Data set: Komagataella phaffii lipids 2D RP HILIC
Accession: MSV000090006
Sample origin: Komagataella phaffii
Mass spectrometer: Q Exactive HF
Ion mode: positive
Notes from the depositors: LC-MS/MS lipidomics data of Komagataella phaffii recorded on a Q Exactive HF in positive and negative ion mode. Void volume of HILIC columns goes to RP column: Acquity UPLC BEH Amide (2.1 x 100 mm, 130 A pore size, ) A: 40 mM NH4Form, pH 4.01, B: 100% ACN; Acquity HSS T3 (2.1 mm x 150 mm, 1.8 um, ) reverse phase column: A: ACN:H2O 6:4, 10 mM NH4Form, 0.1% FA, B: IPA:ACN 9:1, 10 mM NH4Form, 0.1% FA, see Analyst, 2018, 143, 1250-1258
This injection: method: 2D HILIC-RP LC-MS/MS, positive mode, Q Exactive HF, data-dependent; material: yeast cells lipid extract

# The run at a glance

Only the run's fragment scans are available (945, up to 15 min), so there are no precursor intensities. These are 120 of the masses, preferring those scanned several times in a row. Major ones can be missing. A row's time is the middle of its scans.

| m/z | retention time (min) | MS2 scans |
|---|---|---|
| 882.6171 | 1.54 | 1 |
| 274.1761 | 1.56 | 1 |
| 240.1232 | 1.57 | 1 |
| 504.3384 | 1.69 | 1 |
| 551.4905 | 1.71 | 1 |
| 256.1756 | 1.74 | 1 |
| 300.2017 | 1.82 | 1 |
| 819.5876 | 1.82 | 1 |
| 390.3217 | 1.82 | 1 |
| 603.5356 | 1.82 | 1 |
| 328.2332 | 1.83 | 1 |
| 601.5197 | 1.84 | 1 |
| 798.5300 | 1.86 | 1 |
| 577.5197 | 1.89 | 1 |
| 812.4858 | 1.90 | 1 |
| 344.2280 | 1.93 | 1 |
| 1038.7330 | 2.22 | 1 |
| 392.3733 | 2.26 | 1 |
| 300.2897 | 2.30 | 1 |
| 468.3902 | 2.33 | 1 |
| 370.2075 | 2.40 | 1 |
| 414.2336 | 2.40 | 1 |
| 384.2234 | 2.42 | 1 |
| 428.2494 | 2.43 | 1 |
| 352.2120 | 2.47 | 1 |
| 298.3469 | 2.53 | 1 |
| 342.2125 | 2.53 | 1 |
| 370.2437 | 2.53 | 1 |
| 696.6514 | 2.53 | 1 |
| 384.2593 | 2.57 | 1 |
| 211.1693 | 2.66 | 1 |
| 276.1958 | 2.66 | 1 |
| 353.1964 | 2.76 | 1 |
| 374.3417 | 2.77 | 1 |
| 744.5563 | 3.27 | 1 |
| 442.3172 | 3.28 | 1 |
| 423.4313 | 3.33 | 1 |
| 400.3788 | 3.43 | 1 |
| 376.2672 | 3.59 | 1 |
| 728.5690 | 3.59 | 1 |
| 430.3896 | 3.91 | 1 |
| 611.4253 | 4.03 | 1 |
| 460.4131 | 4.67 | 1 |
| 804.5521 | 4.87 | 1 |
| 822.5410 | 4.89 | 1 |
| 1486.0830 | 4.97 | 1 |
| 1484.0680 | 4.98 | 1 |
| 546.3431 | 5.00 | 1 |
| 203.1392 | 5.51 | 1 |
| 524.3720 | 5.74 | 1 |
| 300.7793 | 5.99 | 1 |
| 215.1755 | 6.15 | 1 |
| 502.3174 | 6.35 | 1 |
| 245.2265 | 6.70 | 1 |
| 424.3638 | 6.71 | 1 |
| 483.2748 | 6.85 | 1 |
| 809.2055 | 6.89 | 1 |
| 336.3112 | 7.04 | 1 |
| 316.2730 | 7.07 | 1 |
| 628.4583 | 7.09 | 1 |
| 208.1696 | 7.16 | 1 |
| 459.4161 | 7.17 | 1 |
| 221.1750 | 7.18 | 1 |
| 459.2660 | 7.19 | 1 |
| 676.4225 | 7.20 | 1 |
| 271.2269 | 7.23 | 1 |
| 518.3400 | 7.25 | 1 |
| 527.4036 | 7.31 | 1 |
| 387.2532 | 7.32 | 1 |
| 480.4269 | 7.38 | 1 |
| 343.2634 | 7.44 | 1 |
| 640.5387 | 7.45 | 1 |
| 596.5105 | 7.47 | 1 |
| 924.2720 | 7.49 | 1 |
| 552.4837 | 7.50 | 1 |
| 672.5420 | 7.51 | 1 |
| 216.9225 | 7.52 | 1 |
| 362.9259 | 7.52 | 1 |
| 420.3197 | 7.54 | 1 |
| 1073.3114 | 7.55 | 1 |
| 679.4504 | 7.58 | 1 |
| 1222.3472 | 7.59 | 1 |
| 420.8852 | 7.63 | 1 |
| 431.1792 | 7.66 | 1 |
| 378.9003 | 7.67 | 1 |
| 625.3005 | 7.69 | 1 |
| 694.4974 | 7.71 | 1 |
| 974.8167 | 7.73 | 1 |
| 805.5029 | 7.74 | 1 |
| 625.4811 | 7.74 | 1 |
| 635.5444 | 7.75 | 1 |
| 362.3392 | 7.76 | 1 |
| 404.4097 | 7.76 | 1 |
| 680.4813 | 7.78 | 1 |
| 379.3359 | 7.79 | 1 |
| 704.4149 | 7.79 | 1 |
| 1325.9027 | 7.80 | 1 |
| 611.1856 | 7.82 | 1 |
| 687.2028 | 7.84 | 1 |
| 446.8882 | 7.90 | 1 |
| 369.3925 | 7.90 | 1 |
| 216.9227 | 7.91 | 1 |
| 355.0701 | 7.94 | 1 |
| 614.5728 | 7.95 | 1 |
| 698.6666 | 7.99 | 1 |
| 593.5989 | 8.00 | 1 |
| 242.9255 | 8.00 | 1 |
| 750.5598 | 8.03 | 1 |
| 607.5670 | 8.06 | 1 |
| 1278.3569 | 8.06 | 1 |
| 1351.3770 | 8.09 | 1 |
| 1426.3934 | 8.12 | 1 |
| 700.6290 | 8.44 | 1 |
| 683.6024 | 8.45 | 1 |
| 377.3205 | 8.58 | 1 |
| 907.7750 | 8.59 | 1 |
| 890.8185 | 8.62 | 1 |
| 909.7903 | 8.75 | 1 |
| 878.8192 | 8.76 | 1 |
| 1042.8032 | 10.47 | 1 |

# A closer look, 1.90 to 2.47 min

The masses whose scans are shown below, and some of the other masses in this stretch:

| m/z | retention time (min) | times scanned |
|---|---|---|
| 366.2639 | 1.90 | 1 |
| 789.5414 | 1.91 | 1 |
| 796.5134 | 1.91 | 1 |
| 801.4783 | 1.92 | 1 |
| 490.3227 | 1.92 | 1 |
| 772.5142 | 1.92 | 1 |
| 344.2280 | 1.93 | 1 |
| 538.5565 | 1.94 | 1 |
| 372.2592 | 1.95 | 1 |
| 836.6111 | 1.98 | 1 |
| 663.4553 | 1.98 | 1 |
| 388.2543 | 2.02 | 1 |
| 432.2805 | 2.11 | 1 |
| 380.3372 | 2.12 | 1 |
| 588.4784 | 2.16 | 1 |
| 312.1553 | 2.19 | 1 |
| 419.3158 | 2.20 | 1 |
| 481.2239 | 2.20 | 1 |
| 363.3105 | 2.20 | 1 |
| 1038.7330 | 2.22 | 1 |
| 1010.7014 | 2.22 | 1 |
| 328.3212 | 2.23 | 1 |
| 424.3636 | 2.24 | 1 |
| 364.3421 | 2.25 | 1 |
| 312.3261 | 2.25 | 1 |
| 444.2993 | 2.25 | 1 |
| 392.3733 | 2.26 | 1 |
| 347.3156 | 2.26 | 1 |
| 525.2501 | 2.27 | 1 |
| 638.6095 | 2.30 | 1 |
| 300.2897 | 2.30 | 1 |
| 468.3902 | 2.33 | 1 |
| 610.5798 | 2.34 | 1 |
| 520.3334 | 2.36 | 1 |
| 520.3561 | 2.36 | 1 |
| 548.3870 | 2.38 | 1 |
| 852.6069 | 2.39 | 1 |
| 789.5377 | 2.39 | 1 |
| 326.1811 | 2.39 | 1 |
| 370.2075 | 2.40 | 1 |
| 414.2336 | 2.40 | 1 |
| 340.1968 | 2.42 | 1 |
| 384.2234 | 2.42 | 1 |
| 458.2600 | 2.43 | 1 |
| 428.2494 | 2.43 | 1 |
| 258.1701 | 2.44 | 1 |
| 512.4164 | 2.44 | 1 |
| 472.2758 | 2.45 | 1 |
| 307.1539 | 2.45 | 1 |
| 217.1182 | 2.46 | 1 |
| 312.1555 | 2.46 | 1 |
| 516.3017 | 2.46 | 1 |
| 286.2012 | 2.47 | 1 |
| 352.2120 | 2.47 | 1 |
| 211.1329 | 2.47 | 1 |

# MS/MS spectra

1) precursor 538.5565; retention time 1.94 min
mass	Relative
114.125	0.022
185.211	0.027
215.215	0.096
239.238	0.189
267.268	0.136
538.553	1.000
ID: The ion is C35H72NO2+. (p = 0.92).
Candidates for C35H68O2 [M+NH4]+, with the chance of each: heptadecyl (E)-octadec-9-enoate, CCCCCCCCC=CCCCCCCCC(=O)OCCCCCCCCCCCCCCCCC 0.13 | tridecyl (Z)-docos-13-enoate, CCCCCCCCC=CCCCCCCCCCCCC(=O)OCCCCCCCCCCCCC 0.04 | not listed 0.83
Annotated peaks: 538.553: C35H72NO2+ (precursor) | 267.268: C18H35O+ | 239.238: C16H31O+

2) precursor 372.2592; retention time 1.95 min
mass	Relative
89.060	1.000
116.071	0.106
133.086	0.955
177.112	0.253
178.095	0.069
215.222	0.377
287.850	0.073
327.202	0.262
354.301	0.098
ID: C16H38NO8+; most likely C16H34O8 as [M+NH4]+. No structure assigned. (p = 0.95).
Annotated peaks: 327.202: C14H31O8+ loss of C2H7N | 177.112: C8H17O4+ | 133.086: C6H13O3+ | 89.060: C4H9O2+

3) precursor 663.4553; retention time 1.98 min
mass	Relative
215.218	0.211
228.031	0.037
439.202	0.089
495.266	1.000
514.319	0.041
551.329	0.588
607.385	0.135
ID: Likely Tris(2,4-di-tert-butylphenyl)phosphate, CC(C)(C)c1ccc(OP(=O)(Oc2ccc(C(C)(C)C)cc2C(C)(C)C)Oc2ccc(C(C)(C)C)cc2C(C)(C)C)c(C(C)(C)C)c1 or a close isomer (C42H63O4P, [M+H]+). (p = 0.75).
Candidates for C42H63O4P [M+H]+, with the chance of each: Tris(2,4-di-tert-butylphenyl)phosphate, CC(C)(C)c1ccc(OP(=O)(Oc2ccc(C(C)(C)C)cc2C(C)(C)C)Oc2ccc(C(C)(C)C)cc2C(C)(C)C)c(C(C)(C)C)c1 0.45 | tris(3,5-ditert-butylphenyl) phosphate, CC(C)(C)c1cc(OP(=O)(Oc2cc(C(C)(C)C)cc(C(C)(C)C)c2)Oc2cc(C(C)(C)C)cc(C(C)(C)C)c2)cc(C(C)(C)C)c1 0.04 | not listed 0.51
Annotated peaks: 551.329: C34H48O4P+ loss of C8H16 | 495.266: C30H40O4P+ loss of C12H24 | 439.202: C26H32O4P+

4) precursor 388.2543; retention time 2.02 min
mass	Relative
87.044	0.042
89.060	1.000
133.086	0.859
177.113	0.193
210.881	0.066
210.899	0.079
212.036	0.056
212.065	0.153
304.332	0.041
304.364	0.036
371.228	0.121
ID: Likely Octaethylene glycol, OCCOCCOCCOCCOCCOCCOCCOCCO (C16H34O9, [M+NH4]+). (p = 0.89).
Candidates for C16H34O9 [M+NH4]+, with the chance of each: Octaethylene glycol, OCCOCCOCCOCCOCCOCCOCCOCCO 0.89 | not listed 0.11
Annotated peaks: 371.228: C16H35O9+ loss of NH3 | 177.113: C8H17O4+ | 133.086: C6H13O3+ | 89.060: C4H9O2+ | 87.044: C4H7O2+

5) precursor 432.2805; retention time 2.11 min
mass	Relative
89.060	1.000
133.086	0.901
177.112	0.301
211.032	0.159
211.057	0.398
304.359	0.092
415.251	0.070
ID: Likely Nonaethylene glycol, OCCOCCOCCOCCOCCOCCOCCOCCOCCO (C18H38O10, [M+NH4]+). (p = 0.85).
Candidates for C18H38O10 [M+NH4]+, with the chance of each: Nonaethylene glycol, OCCOCCOCCOCCOCCOCCOCCOCCOCCO 0.85 | not listed 0.15
Annotated peaks: 177.112: C8H17O4+ | 133.086: C6H13O3+ | 89.060: C4H9O2+

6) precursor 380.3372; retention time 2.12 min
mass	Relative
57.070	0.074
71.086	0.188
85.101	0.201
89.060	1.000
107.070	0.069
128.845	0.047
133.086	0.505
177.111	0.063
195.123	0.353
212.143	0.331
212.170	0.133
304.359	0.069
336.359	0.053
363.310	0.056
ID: Likely 3,6,9,12-Tetraoxatetracosan-1-ol, CCCCCCCCCCCCOCCOCCOCCOCCO or a close isomer (C20H42O5, [M+NH4]+). (p = 0.78). Class: Organooxygen compounds.
Annotated peaks: 363.310: C20H43O5+ loss of NH3 | 195.123: C8H19O5+ loss of C12H27N | 107.070: C4H11O3+ | 85.101: C6H13+ | 71.086: C5H11+ | 57.070: C4H9+

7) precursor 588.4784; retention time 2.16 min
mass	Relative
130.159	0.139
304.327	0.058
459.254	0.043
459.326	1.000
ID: Formula candidates: C40H62NO2+ 0.53. Under C40H62NO2+: fragment formulas: 459.326 C32H43O2+, 130.159 C8H20N+.

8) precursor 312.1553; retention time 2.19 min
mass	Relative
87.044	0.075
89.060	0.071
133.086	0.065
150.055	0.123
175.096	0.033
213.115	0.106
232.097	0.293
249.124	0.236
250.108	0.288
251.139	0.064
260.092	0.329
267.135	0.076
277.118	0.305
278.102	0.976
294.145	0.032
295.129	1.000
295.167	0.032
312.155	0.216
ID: C14H22N3O5+; most likely C14H18N2O5 as [M+NH4]+. No structure assigned. (p = 0.86).
Candidates for C14H18N2O5 [M+NH4]+, with the chance of each: NC(=O)CCC(C(=O)O)N1C(=O)C2C3CCC(C3)C2C1=O 0.18 | NC(=O)C(CCC(=O)O)N1C(=O)C2C3CCC(C3)C2C1=O 0.03 | not listed 0.79
Annotated peaks: 312.155: C14H22N3O5+ (precursor) | 295.129: C14H19N2O5+ loss of NH3 | 277.118: C14H17N2O4+ loss of H2O + NH3 | 267.135: C13H19N2O4+ loss of CH3NO | 251.139: C13H19N2O3+ loss of CH3NO2 | 250.108: C13H16NO4+ loss of CH6N2O | 249.124: C13H17N2O3+ loss of CH5NO2 | 232.097: C13H14NO3+ | 150.055: C8H8NO2+ loss of C6H14N2O3 | 133.086: C6H13O3+ loss of C8H9N3O2 | 89.060: C4H9O2+ | 87.044: C4H7O2+

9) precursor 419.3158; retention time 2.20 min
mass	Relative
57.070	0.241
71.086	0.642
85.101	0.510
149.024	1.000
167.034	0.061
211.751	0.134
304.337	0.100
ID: C26H43O4+; most likely C26H42O4 as [M+H]+. No structure assigned. (p = 0.98).
Annotated peaks: 167.034: C8H7O4+ | 149.024: C8H5O3+ | 85.101: C6H13+ | 71.086: C5H11+ | 57.070: C4H9+

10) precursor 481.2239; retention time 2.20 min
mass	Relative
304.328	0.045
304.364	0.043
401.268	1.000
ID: Tentatively CCCCCCCCCCCCOCCOCCOCCOCCOS(=O)(=O)O or a related isomer (C20H42O8S, [M+K]+). Another ion of the same compound would help confirm this. (p = 0.54).
Annotated peaks: 401.268: C20H42KO5+ loss of SO3

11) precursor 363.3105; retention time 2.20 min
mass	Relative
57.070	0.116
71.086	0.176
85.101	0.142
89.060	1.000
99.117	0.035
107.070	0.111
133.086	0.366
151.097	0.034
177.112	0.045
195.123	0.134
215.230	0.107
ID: Elutes with scan 6, and together they fit one molecule, C20H42O5, as [M+NH4]+ there and [M+H]+ here. Tentative: 3,6,9,12-Tetraoxatetracosan-1-ol (C20H42O5, [M+H]+), CCCCCCCCCCCCOCCOCCOCCOCCO, or a close isomer. The spectrum does not place double bonds or branches.
Annotated peaks: 195.123: C8H19O5+ loss of C12H24 | 151.097: C6H15O4+ | 107.070: C4H11O3+ | 99.117: C7H15+ | 85.101: C6H13+ | 71.086: C5H11+ | 57.070: C4H9+

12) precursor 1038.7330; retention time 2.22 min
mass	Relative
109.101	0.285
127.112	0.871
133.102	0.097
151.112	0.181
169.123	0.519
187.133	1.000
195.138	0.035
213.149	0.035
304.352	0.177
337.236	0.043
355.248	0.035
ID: Fragments with one fitting formula: 169.123 C10H17O2+, 151.112 C10H15O+, 133.102 C10H13+, 127.112 C8H15O+, 109.101 C8H13+.

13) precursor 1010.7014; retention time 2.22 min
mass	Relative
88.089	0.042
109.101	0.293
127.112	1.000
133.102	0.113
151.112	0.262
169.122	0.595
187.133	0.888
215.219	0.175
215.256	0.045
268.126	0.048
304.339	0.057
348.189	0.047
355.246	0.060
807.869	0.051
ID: Fragments with one fitting formula: 169.122 C10H17O2+, 151.112 C10H15O+, 133.102 C10H13+, 127.112 C8H15O+, 109.101 C8H13+.

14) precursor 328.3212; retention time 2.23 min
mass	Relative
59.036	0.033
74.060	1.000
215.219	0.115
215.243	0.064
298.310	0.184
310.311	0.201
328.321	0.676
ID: The ion is C20H42NO2+. (p = 1.00).
Annotated peaks: 328.321: C20H42NO2+ (precursor) | 310.311: C20H40NO+ loss of H2O | 298.310: C19H40NO+ loss of CH2O | 74.060: C3H8NO+

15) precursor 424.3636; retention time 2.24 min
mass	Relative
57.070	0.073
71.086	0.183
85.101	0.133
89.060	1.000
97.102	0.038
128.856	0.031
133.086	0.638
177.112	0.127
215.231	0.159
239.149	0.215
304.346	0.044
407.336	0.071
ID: Laureth-5, CCCCCCCCCCCCOCCOCCOCCOCCOCCO or a close isomer (C22H46O6, [M+NH4]+). (p = 0.92). Class: Organooxygen compounds.
Candidates for C22H46O6 [M+NH4]+, with the chance of each: Laureth-5, CCCCCCCCCCCCOCCOCCOCCOCCOCCO 0.48 | CCCCCC(C)CCCCCOCCOCCOCCOCCOCCO 0.07 | CCCCCCCCC(C)CCOCCOCCOCCOCCOCCO 0.06 | CCCCCCC(C)CCCCOCCOCCOCCOCCOCCO 0.03 | not listed 0.36
Annotated peaks: 407.336: C22H47O6+ loss of NH3 | 239.149: C10H23O6+ loss of C12H27N | 85.101: C6H13+ | 71.086: C5H11+ | 57.070: C4H9+

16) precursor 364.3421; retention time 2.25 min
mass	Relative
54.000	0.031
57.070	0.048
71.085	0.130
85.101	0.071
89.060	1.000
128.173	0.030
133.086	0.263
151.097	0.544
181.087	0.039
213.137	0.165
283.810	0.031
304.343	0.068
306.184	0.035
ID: C20H46NO4+; most likely C20H42O4 as [M+NH4]+. No structure assigned. (p = 0.94).
Candidates for C20H42O4 [M+NH4]+, with the chance of each: 2-[2-(2-tetradecoxyethoxy)ethoxy]ethanol, CCCCCCCCCCCCCCOCCOCCOCCO 0.59 | not listed 0.41
Annotated peaks: 151.097: C6H15O4+ | 85.101: C6H13+ | 71.085: C5H11+ | 57.070: C4H9+

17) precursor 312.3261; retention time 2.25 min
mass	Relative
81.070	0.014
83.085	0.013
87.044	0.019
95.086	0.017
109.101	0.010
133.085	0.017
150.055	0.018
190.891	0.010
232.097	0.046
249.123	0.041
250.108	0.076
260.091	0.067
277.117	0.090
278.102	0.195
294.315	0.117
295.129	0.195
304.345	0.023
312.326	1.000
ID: Losses from the precursor: H2O to 294.315. Fragments with one fitting formula: 109.101 C8H13+, 95.086 C7H11+, 87.044 C4H7O2+, 83.085 C6H11+, 81.070 C6H9+.

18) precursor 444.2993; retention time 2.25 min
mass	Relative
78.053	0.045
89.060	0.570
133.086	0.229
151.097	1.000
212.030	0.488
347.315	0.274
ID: Tentatively 2-[2-(2-tetradecoxyethoxy)ethoxy]ethyl hydrogen sulfate, CCCCCCCCCCCCCCOCCOCCOCCOS(=O)(=O)O or a related isomer (C20H42O7S, [M+NH4]+). (p = 0.69).
Annotated peaks: 347.315: C20H43O4+ loss of H3NO3S | 151.097: C6H15O4+ | 133.086: C6H13O3+ | 89.060: C4H9O2+

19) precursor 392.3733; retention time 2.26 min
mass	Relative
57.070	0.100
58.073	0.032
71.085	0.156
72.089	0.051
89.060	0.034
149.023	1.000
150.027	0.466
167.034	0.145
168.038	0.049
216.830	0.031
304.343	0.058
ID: Tentative composition C22H50NO4+. The call may need more than this one scan.

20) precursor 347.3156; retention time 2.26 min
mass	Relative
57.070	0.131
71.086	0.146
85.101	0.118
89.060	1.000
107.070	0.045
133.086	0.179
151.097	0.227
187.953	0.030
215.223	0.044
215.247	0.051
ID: Comes out with scan 16, and together they fit one molecule, C20H42O4, as [M+NH4]+ there and [M+H]+ here. The ion is then C20H43O4+.
Candidates for C20H42O4 [M+H]+, with the chance of each: 2-[2-(2-tetradecoxyethoxy)ethoxy]ethanol, CCCCCCCCCCCCCCOCCOCCOCCO 0.54 | not listed 0.46
Annotated peaks: 151.097: C6H15O4+ loss of C14H28 | 107.070: C4H11O3+ | 85.101: C6H13+ | 71.086: C5H11+ | 57.070: C4H9+

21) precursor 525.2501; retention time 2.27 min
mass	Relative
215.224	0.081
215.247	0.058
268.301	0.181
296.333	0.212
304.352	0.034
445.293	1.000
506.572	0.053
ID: Tentatively C12-alkyl-5-ethoxy-sulfate, CCCCCCCCCCCCOCCOCCOCCOCCOCCOS(=O)(=O)O or a related isomer (C22H46O9S, [M+K]+). Another ion of the same compound would help confirm this. (p = 0.56).
Annotated peaks: 445.293: C22H46KO6+ loss of SO3

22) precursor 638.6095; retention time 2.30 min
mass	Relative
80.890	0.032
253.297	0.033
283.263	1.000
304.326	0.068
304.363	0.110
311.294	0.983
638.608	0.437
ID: Tentative composition C40H80NO4+. (p = 0.74).
Annotated peaks: 638.608: C40H80NO4+ (precursor) | 311.294: C20H39O2+ | 283.263: C18H35O2+

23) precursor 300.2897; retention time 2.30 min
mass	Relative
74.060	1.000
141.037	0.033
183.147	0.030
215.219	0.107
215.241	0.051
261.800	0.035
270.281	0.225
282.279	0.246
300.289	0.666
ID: Losses from the precursor: H2O to 282.279. Formula candidates: C18H38NO2+ 0.93. Top candidate: [M+H]+ of C18H37NO2. Under C18H38NO2+: peaks explained: 282.279 C18H36NO+, 74.060 C3H8NO+.

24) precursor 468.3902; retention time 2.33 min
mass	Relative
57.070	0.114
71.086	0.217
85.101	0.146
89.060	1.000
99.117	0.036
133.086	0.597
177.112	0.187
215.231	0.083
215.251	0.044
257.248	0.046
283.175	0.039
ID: Tentatively Hexaethylene glycol monododecyl ether, CCCCCCCCCCCCOCCOCCOCCOCCOCCOCCO or a related isomer (C24H50O7, [M+NH4]+). (p = 0.55). Class: Organooxygen compounds.
Annotated peaks: 257.248: C16H33O2+ | 85.101: C6H13+ | 71.086: C5H11+ | 57.070: C4H9+

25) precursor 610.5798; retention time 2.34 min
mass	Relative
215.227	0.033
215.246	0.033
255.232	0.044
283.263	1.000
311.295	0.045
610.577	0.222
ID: Tentative composition C38H76NO4+. (p = 0.82).
Candidates for C38H76NO4 [M]+, with the chance of each: bis(2-hexadecanoyloxyethyl)-dimethylazanium, CCCCCCCCCCCCCCCC(=O)OCC[N+](C)(C)CCOC(=O)CCCCCCCCCCCCCCC 0.36 | not listed 0.64
Annotated peaks: 610.577: C38H76NO4+ (precursor) | 311.295: C20H39O2+ | 283.263: C18H35O2+ | 255.232: C16H31O2+

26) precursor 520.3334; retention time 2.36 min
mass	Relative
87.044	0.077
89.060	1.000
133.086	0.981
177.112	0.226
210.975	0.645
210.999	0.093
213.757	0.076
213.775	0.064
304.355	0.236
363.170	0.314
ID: Likely undecaethylene glycol, OCCOCCOCCOCCOCCOCCOCCOCCOCCOCCOCCO (C22H46O12, [M+NH4]+). (p = 0.84).
Candidates for C22H46O12 [M+NH4]+, with the chance of each: undecaethylene glycol, OCCOCCOCCOCCOCCOCCOCCOCCOCCOCCOCCO 0.84 | not listed 0.16
Annotated peaks: 177.112: C8H17O4+ | 133.086: C6H13O3+ | 89.060: C4H9O2+ | 87.044: C4H7O2+

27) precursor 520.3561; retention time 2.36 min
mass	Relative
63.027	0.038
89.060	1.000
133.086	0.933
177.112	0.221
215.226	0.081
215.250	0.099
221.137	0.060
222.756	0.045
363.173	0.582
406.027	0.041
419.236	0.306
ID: Tentative composition C30H51NO4P+.

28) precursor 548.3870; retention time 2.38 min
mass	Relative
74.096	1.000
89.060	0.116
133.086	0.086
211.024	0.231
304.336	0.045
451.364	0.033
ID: Fragments with one fitting formula: 133.086 C6H13O3+, 89.060 C4H9O2+, 74.096 C4H12N+.

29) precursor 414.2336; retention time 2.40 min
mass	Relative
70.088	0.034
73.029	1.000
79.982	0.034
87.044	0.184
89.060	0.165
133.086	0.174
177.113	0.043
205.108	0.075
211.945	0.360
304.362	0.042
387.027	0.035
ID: C17H36NO10+; most likely C17H32O10 as [M+NH4]+. No structure assigned. (p = 0.93).
Annotated peaks: 205.108: C9H17O5+ | 177.113: C8H17O4+ | 133.086: C6H13O3+ | 89.060: C4H9O2+ | 87.044: C4H7O2+ | 73.029: C3H5O2+

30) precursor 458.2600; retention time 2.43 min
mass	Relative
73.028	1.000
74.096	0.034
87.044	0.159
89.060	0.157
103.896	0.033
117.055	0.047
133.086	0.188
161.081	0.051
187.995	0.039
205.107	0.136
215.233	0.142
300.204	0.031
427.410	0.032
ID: C19H40NO11+; most likely C19H36O11 as [M+NH4]+. No structure assigned. (p = 0.93).
Annotated peaks: 205.107: C9H17O5+ | 161.081: C7H13O4+ | 133.086: C6H13O3+ | 117.055: C5H9O3+ | 89.060: C4H9O2+ | 87.044: C4H7O2+ | 73.028: C3H5O2+

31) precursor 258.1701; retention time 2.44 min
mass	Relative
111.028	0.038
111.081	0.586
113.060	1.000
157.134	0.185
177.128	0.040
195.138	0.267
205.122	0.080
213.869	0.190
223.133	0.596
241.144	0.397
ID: The ion is C13H24NO4+. (p = 1.00).
Annotated peaks: 241.144: C13H21O4+ loss of NH3 | 223.133: C13H19O3+ loss of H2O + NH3 | 205.122: C13H17O2+ loss of 2 H2O + NH3 | 195.138: C12H19O2+ loss of CH5NO2 | 113.060: C6H9O2+ loss of C7H15NO2 | 111.081: C7H11O+ loss of C6H13NO3

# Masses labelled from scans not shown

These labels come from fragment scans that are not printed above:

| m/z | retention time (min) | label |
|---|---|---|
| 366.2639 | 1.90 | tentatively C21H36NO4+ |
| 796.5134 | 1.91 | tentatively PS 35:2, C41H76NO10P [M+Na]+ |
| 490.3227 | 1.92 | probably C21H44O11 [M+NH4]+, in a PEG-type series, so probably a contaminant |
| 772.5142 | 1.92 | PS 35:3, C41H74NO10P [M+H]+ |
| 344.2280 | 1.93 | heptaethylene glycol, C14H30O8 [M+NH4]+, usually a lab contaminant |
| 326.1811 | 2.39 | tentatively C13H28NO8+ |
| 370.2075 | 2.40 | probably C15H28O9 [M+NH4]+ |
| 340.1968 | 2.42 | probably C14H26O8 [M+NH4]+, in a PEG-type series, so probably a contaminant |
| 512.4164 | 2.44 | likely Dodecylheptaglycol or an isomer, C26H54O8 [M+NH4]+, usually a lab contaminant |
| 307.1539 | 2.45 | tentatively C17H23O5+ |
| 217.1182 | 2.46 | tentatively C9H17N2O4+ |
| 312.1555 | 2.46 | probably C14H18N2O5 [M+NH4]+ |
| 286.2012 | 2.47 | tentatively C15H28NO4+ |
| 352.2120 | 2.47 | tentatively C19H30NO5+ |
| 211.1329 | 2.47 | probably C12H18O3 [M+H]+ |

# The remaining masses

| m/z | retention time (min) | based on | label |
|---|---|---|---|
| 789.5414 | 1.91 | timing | probably [M+NH4]+ of the molecule that gives 772.5142 (PS 35:3) |
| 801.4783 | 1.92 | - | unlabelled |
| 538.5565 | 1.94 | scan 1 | C35H72NO2+ |
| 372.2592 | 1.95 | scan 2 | probably C16H34O8 [M+NH4]+, in a PEG-type series, so probably a contaminant |
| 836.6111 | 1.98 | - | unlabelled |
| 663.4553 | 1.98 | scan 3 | likely Tris(2,4-di-tert-butylphenyl)phosphate or an isomer, C42H63O4P [M+H]+, usually a lab contaminant |
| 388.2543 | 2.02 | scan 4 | likely Octaethylene glycol, C16H34O9 [M+NH4]+, usually a lab contaminant |
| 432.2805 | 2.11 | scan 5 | likely Nonaethylene glycol, C18H38O10 [M+NH4]+, usually a lab contaminant |
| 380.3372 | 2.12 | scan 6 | likely 3,6,9,12-Tetraoxatetracosan-1-ol or an isomer, C20H42O5 [M+NH4]+, usually a lab contaminant |
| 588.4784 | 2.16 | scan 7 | unlabelled |
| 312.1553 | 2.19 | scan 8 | probably C14H18N2O5 [M+NH4]+ |
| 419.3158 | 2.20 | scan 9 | probably C26H42O4 [M+H]+ |
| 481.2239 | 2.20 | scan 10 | tentatively CCCCCCCCCCCCOCCOCCOCCOCCOS(=O)(=O)O or an isomer, C20H42O8S [M+K]+, usually a lab contaminant |
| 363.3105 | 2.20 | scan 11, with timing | probably [M+H]+ of the molecule that gives 380.3372 (likely 3,6,9,12-Tetraoxatetracosan-1-ol or an isomer), usually a lab contaminant |
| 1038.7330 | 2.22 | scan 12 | unlabelled |
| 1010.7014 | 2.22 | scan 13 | unlabelled |
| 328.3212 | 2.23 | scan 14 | C20H42NO2+ |
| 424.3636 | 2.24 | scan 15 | Laureth-5 or an isomer, C22H46O6 [M+NH4]+, usually a lab contaminant |
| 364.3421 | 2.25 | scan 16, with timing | probably [M+NH4]+ of the molecule that gives 347.3156 (C20H42O4) |
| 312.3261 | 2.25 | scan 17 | unlabelled |
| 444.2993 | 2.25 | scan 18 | tentatively 2-[2-(2-tetradecoxyethoxy)ethoxy]ethyl hydrogen sulfate or an isomer, C20H42O7S [M+NH4]+, usually a lab contaminant |
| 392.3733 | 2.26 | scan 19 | tentatively C22H50NO4+ |
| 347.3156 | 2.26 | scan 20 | probably C20H42O4 [M+H]+ |
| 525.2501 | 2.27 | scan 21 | tentatively C12-alkyl-5-ethoxy-sulfate or an isomer, C22H46O9S [M+K]+, usually a lab contaminant |
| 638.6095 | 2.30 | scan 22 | tentatively C40H80NO4+ |
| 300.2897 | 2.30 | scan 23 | unlabelled |
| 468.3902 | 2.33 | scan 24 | tentatively Hexaethylene glycol monododecyl ether or an isomer, C24H50O7 [M+NH4]+, usually a lab contaminant |
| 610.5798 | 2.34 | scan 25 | tentatively C38H76NO4+ |
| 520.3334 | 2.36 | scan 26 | likely undecaethylene glycol, C22H46O12 [M+NH4]+, usually a lab contaminant |
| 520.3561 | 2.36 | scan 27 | tentatively C30H51NO4P+ |
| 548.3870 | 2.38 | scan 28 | unlabelled |
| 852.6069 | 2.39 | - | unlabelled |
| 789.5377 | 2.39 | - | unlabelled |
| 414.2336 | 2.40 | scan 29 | probably C17H32O10 [M+NH4]+ |
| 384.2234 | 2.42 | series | probably an ethoxylated polymer, one of a series 44.026 Da apart in neutral mass |
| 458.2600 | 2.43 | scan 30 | probably C19H36O11 [M+NH4]+ |
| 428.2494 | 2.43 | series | probably an ethoxylated polymer, one of a series 44.026 Da apart in neutral mass |
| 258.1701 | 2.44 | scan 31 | C13H24NO4+ |
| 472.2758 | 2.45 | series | probably an ethoxylated polymer, one of a series 44.026 Da apart in neutral mass |
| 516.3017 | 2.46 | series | probably an ethoxylated polymer, one of a series 44.026 Da apart in neutral mass |

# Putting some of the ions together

- At 1.92 min, 2 masses probably come from one molecule, PS 35:3 (C41H74NO10P): 772.5142 [M+H]+ and 789.5414 [M+NH4]+.
- At 2.12 min, 2 masses probably come from one molecule, likely 3,6,9,12-Tetraoxatetracosan-1-ol or an isomer (C20H42O5), usually a lab contaminant: 380.3372 [M+NH4]+ and 363.3105 [M+H]+.
- At 2.26 min, 2 masses probably come from one molecule, C20H42O4: 347.3156 [M+H]+ and 364.3421 [M+NH4]+.